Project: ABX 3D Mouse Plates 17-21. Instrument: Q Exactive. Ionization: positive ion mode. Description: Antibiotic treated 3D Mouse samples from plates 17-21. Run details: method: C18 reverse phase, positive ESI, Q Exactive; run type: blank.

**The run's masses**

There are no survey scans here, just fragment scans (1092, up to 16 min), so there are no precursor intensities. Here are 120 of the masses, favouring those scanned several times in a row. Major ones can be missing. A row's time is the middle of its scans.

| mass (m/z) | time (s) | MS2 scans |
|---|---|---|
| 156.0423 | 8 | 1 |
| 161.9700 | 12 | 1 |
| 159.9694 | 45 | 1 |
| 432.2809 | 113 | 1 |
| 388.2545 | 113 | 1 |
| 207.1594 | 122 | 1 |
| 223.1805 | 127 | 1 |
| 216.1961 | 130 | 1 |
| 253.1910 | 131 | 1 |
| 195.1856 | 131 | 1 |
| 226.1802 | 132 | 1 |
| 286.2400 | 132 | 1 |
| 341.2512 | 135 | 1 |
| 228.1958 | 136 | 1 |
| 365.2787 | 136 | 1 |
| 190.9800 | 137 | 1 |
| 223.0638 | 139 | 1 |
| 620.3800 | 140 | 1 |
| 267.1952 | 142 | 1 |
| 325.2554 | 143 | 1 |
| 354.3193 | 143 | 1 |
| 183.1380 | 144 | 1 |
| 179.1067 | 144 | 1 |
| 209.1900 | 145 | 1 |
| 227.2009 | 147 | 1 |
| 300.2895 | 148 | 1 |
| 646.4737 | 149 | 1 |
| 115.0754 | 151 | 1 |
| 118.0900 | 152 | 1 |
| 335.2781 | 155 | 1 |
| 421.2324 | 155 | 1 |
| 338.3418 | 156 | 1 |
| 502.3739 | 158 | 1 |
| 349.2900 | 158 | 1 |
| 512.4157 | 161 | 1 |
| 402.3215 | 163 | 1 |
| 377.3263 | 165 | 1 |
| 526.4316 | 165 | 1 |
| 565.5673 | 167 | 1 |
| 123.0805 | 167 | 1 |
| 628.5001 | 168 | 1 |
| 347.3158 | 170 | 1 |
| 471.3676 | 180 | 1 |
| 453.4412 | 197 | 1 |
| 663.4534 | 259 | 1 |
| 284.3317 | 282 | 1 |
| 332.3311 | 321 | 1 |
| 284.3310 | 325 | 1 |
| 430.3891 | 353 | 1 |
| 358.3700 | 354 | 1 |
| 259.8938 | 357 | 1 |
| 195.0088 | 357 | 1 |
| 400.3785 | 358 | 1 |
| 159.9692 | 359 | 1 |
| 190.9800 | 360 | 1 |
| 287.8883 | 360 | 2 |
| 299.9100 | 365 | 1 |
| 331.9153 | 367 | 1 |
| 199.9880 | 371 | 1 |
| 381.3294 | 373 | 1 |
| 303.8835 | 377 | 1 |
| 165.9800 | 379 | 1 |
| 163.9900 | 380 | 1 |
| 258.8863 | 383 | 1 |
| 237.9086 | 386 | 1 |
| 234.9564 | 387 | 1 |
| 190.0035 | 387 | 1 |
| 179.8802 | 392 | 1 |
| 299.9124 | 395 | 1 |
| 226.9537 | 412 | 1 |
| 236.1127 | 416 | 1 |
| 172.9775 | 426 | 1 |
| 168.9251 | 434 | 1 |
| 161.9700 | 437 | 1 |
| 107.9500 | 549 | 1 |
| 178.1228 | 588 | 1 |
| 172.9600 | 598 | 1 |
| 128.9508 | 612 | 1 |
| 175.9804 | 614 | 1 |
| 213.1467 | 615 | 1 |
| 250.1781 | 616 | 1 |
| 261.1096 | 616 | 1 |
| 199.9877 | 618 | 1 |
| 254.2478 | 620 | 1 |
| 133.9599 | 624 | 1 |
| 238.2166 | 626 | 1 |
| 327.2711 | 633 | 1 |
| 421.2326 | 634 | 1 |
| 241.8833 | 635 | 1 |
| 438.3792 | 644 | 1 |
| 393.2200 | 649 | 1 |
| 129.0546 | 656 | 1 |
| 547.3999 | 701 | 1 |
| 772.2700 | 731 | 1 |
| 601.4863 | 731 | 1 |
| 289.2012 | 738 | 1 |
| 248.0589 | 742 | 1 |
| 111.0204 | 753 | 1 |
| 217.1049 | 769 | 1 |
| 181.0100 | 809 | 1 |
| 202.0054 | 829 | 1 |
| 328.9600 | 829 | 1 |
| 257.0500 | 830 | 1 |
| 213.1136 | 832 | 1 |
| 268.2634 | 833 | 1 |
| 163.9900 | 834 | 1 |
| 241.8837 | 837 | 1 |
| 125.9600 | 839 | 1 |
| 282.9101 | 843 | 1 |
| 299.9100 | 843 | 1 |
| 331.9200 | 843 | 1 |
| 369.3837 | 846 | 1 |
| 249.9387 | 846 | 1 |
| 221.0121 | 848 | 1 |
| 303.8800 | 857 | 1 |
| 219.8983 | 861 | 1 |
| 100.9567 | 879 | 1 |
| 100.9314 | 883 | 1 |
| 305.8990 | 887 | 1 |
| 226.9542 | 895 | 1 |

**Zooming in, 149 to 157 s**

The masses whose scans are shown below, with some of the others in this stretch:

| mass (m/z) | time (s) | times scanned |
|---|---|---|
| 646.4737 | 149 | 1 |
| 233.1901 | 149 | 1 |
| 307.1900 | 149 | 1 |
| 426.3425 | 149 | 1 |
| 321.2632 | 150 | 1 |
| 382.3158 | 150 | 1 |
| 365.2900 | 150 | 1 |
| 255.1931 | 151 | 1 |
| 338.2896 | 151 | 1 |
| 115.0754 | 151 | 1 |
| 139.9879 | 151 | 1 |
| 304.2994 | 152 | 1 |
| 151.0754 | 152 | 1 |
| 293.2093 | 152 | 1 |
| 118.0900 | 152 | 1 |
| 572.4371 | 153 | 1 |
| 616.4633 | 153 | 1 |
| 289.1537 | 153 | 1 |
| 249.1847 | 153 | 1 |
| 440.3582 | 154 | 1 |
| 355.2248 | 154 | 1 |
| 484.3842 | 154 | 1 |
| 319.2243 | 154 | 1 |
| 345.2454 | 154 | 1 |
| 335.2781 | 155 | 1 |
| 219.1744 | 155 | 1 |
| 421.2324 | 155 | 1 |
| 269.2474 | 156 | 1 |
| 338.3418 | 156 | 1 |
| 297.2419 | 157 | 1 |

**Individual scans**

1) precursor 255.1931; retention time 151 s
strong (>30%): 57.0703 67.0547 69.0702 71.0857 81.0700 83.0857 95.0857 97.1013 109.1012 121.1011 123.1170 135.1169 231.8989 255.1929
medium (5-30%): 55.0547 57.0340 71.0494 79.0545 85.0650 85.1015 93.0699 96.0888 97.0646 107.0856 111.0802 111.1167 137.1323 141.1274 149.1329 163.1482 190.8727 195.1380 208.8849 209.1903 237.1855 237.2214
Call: Candidate ion formulas, none certain: C13H28NaO3+ 0.15.

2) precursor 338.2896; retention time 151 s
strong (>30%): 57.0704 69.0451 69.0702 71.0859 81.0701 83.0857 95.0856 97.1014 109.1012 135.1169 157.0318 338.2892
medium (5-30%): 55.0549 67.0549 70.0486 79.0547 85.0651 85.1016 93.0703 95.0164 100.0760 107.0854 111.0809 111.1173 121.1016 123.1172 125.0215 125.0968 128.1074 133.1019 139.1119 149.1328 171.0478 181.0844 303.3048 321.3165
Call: Composition C17H40NO5+; not identified further. This ion alone may not settle the call. Estimated probability 0.93.
Peak formulas, by exact mass:
338.2892: precursor
149.1328: C11H17+
139.1119: C9H15O+
135.1169: C10H15+
133.1019: C10H13+
125.0968: C8H13O+
123.1172: C9H15+
121.1016: C9H13+
111.1173: C8H15+
111.0809: C7H11O+
109.1012: C8H13+
107.0854: C8H11+
97.1014: C7H13+
95.0856: C7H11+
93.0703: C7H9+
85.1016: C6H13+
85.0651: C5H9O+
83.0857: C6H11+
81.0701: C6H9+
79.0547: C6H7+
71.0859: C5H11+
69.0702: C5H9+
67.0549: C5H7+
57.0704: C4H9+
55.0549: C4H7+

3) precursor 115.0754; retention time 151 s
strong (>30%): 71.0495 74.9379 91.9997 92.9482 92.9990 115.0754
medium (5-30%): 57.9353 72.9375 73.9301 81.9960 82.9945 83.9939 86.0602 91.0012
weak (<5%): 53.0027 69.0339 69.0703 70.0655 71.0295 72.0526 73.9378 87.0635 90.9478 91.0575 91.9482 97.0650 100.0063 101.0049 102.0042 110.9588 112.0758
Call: Ion C6H11O2+, likely [M+H]+ of C6H10O2; structure open. Some main peaks are unassigned, so the spectrum may be mixed.

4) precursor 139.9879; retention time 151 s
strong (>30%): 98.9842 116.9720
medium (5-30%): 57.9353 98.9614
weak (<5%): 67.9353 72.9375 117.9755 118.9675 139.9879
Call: Likely inorganic or metal-containing ion. Estimated probability 0.80.

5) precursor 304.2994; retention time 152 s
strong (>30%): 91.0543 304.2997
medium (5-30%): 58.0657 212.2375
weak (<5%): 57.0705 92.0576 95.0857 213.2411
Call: [M]+ of C21H38N: Benzododecinium, CCCCCCCCCCCC[N+](C)(C)Cc1ccccc1, or an isomer much like it. Estimated probability 0.96. Class: Benzene and substituted derivatives.
Ranked candidates for C21H38N [M]+:
0.48 Benzododecinium, CCCCCCCCCCCC[N+](C)(C)Cc1ccccc1
0.52 none of these
Peak formulas, by exact mass:
304.2997: precursor
212.2375: C14H30N+ (C7H8 lost)
91.0543: C7H7+
58.0657: C3H8N+

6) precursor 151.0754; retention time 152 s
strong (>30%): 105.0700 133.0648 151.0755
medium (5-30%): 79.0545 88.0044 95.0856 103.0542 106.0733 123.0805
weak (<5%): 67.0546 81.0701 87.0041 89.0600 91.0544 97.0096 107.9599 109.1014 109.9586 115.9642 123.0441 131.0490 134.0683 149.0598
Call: Ion C9H11O2+, likely [M+H]+ of C9H10O2; structure open. Estimated probability 0.97.
Peak formulas, by exact mass:
151.0755: precursor
133.0648: C9H9O+ (H2O lost)
123.0805: C8H11O+ (CO lost)
105.0700: C8H9+ (CH2O2 lost)
103.0542: C8H7+ (CH4O2 lost)
95.0856: C7H11+ (C2O2 lost)
79.0545: C6H7+ (C3H4O2 lost)

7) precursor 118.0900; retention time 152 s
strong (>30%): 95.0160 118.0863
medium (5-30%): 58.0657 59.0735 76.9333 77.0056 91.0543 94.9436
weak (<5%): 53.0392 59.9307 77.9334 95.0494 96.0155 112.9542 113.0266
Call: Unknown.

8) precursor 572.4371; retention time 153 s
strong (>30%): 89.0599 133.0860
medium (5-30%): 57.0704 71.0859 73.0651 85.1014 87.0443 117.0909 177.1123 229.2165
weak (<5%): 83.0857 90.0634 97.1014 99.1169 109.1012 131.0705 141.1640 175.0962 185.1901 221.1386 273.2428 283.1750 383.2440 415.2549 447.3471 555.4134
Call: Tentatively CCCCCCCCCCOCCOCCOCCOCCOCCOCCOCCOCCOCCO or a related isomer (C28H58O10, [M+NH4]+). Estimated probability 0.54.
Peak formulas, by exact mass:
273.2428: C16H33O3+
229.2165: C14H29O2+
177.1123: C8H17O4+
133.0860: C6H13O3+
117.0909: C6H13O2+
89.0599: C4H9O2+
87.0443: C4H7O2+
85.1014: C6H13+
73.0651: C4H9O+
71.0859: C5H11+
57.0704: C4H9+

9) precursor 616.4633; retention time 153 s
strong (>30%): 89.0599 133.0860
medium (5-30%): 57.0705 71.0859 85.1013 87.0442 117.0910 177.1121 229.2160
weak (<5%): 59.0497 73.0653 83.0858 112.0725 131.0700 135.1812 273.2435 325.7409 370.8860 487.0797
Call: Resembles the [M+NH4]+ spectrum of Polidocanol (CCCCCCCCCCCCOCCOCCOCCOCCOCCOCCOCCOCCOCCO, m/z 600.4681); the precursor differs by +O. 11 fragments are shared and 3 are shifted. Likely C30H62O11, observed as [M+NH4]+. Likely change: an extra oxygen (hydroxylated or oxidized form). The scaffold is a hypothesis.
Peak formulas, by exact mass:
273.2435: C16H33O3+
229.2160: C14H29O2+
177.1121: C8H17O4+
133.0860: C6H13O3+
131.0700: C6H11O3+
117.0910: C6H13O2+
89.0599: C4H9O2+
87.0442: C4H7O2+
85.1013: C6H13+
83.0858: C6H11+
73.0653: C4H9O+
71.0859: C5H11+
59.0497: C3H7O+
57.0705: C4H9+

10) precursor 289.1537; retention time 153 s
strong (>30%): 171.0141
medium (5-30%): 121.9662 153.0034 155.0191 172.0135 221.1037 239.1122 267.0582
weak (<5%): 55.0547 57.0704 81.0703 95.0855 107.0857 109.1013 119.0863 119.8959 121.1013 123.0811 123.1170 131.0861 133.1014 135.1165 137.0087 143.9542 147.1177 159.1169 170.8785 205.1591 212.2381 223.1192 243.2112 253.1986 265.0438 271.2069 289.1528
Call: Ion formula probably C12H27NaO4P+. This spectrum alone may not be enough to confirm it. Some main peaks are unassigned, so the spectrum may be mixed.

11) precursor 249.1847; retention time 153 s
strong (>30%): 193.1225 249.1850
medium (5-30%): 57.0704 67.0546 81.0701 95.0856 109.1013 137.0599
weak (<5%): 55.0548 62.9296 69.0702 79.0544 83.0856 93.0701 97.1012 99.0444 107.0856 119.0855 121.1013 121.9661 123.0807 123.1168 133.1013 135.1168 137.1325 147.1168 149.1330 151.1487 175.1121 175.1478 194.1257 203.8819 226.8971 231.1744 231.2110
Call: Composition C16H25O2+; not identified further. Estimated probability 1.00.
Peak formulas, by exact mass:
249.1850: precursor
193.1225: C12H17O2+ (C4H8 lost)
137.0599: C8H9O2+ (C8H16 lost)
123.1168: C9H15+ (C7H10O2 lost)
109.1013: C8H13+ (C8H12O2 lost)
95.0856: C7H11+ (C9H14O2 lost)
83.0856: C6H11+ (C10H14O2 lost)
81.0701: C6H9+ (C10H16O2 lost)
69.0702: C5H9+ (C11H16O2 lost)
67.0546: C5H7+ (C11H18O2 lost)
57.0704: C4H9+ (C12H16O2 lost)

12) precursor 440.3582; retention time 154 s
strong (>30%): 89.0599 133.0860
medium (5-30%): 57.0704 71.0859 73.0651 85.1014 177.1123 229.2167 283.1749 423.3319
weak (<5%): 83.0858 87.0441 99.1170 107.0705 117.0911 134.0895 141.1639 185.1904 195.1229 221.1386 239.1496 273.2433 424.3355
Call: Tentatively CCCCCCCCCCOCCOCCOCCOCCOCCOCCO or a related isomer (C22H46O7, [M+NH4]+). Estimated probability 0.53.
Ranked candidates for C22H46O7 [M+NH4]+:
0.38 CCCCCCCCCCOCCOCCOCCOCCOCCOCCO
0.06 CC(C)CCCCCCCOCCOCCOCCOCCOCCOCCO
0.56 none of these
Peak formulas, by exact mass:
423.3319: C22H47O7+ (NH3 lost)
283.1749: C12H27O7+ (C10H23N lost)
229.2167: C14H29O2+
177.1123: C8H17O4+
133.0860: C6H13O3+
89.0599: C4H9O2+
85.1014: C6H13+
73.0651: C4H9O+
71.0859: C5H11+
57.0704: C4H9+

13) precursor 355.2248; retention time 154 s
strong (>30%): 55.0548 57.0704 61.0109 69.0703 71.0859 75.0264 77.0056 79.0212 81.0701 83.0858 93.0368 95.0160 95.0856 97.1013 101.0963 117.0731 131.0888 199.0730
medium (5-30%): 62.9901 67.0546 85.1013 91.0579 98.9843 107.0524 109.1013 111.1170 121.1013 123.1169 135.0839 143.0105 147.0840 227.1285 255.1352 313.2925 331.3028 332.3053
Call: Unknown.

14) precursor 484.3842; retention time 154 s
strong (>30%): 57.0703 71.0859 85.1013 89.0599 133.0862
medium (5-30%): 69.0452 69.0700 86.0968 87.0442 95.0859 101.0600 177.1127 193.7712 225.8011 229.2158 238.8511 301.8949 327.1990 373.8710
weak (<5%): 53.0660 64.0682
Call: Tentatively CCCCCCCCCCOCCOCCOCCOCCOCCOCCOCCO or a related isomer (C24H50O8, [M+NH4]+). Estimated probability 0.64.
Peak formulas, by exact mass:
229.2158: C14H29O2+
177.1127: C8H17O4+
133.0862: C6H13O3+
101.0600: C5H9O2+
95.0859: C7H11+
89.0599: C4H9O2+
87.0442: C4H7O2+
85.1013: C6H13+
71.0859: C5H11+
69.0700: C5H9+
57.0703: C4H9+

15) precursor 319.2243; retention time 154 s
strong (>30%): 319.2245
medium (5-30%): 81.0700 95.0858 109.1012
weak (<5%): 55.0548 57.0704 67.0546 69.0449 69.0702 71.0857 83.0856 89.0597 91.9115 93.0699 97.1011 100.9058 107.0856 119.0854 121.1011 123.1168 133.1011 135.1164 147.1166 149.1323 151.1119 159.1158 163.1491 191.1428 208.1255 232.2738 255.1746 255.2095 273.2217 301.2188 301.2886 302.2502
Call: Composition C18H32NaO3+; not identified further. This ion alone may not settle the call. Estimated probability 0.95.
Peak formulas, by exact mass:
319.2245: precursor
191.1428: C13H19O+
163.1491: C12H19+ (C6H13NaO3 lost)
151.1119: C10H15O+ (C8H17NaO2 lost)
149.1323: C11H17+ (C7H15NaO3 lost)
147.1166: C11H15+
135.1164: C10H15+ (C8H17NaO3 lost)
133.1011: C10H13+
123.1168: C9H15+ (C9H17NaO3 lost)
121.1011: C9H13+ (C9H19NaO3 lost)
119.0854: C9H11+
109.1012: C8H13+
107.0856: C8H11+
97.1011: C7H13+
95.0858: C7H11+
93.0699: C7H9+
83.0856: C6H11+
81.0700: C6H9+
71.0857: C5H11+
69.0702: C5H9+
67.0546: C5H7+
57.0704: C4H9+
55.0548: C4H7+

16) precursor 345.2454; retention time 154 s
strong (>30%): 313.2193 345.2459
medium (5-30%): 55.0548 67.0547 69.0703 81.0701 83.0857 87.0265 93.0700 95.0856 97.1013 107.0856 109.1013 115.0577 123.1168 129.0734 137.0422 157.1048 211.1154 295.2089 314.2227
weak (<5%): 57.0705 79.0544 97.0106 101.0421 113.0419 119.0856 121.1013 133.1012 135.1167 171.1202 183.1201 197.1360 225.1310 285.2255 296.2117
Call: Candidate ion formulas, none certain: C19H37O3S+ 0.43. Losses from the precursor: CH4O to 313.2193.

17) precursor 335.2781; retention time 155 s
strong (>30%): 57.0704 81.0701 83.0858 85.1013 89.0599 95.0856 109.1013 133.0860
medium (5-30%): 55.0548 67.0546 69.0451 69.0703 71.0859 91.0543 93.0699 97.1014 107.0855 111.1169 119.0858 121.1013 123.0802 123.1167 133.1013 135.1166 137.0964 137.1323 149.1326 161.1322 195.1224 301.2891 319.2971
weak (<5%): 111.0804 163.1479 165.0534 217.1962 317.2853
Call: Ion C18H39O5+, likely [M+H]+ of C18H38O5; structure open. Estimated probability 0.93.
Ranked candidates for C18H38O5 [M+H]+:
0.22 2-[2-[2-(2-decoxyethoxy)ethoxy]ethoxy]ethanol, CCCCCCCCCCOCCOCCOCCOCCO
0.78 none of these
Peak formulas, by exact mass:
217.1962: C16H25+
195.1224: C8H19O5+ (C10H20 lost)
163.1479: C12H19+
161.1322: C12H17+
149.1326: C11H17+
137.1323: C10H17+
137.0964: C9H13O+
135.1166: C10H15+
133.1013: C10H13+
123.1167: C9H15+
123.0802: C8H11O+
121.1013: C9H13+
119.0858: C9H11+
111.1169: C8H15+
111.0804: C7H11O+
109.1013: C8H13+
107.0855: C8H11+
97.1014: C7H13+
95.0856: C7H11+
93.0699: C7H9+
91.0543: C7H7+
85.1013: C6H13+
83.0858: C6H11+
81.0701: C6H9+
71.0859: C5H11+
69.0703: C5H9+
67.0546: C5H7+
57.0704: C4H9+
55.0548: C4H7+

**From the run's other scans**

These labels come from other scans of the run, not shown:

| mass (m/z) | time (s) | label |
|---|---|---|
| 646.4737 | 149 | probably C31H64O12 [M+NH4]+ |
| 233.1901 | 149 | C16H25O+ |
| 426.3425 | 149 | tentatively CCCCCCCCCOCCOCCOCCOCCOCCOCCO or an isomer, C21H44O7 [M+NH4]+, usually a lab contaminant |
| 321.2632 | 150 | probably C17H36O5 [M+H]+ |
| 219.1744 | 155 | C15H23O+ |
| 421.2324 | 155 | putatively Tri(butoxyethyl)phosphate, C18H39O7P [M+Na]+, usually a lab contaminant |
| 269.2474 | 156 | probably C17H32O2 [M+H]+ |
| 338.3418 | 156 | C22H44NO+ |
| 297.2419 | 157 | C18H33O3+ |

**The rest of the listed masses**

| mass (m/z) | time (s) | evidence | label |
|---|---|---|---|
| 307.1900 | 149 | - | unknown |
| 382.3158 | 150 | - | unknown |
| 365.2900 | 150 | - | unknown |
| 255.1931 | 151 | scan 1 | unknown |
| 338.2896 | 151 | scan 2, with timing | probably [M+NH4]+ of the molecule that gives 321.2632 (C17H36O5) |
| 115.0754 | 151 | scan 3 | probably C6H10O2 [M+H]+ (the spectrum may be mixed) |
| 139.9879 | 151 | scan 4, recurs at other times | probably an inorganic or metal-containing ion (perhaps background, or a peak's tail) |
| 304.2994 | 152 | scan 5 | Benzododecinium or an isomer, C21H38N [M]+, usually a lab contaminant |
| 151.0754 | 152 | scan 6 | probably C9H10O2 [M+H]+ |
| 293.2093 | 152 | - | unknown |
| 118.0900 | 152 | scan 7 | unknown |
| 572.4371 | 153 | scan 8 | tentatively CCCCCCCCCCOCCOCCOCCOCCOCCOCCOCCOCCOCCO or an isomer, C28H58O10 [M+NH4]+, usually a lab contaminant |
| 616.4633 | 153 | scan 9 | probably C30H62O11 [M+NH4]+ |
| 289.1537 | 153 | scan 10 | tentatively C12H27NaO4P+ (the spectrum may be mixed) |
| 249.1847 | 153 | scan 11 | C16H25O2+ |
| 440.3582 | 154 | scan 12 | tentatively CCCCCCCCCCOCCOCCOCCOCCOCCOCCO or an isomer, C22H46O7 [M+NH4]+, usually a lab contaminant |
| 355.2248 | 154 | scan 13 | unknown |
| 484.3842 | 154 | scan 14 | tentatively CCCCCCCCCCOCCOCCOCCOCCOCCOCCOCCO or an isomer, C24H50O8 [M+NH4]+, usually a lab contaminant |
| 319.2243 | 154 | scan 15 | probably C18H32NaO3+ |
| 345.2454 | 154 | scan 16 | unknown |
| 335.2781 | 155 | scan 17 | probably C18H38O5 [M+H]+ |

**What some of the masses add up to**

- At 150 s, 2 masses probably come from one molecule, C17H36O5: 321.2632 [M+H]+ and 338.2896 [M+NH4]+.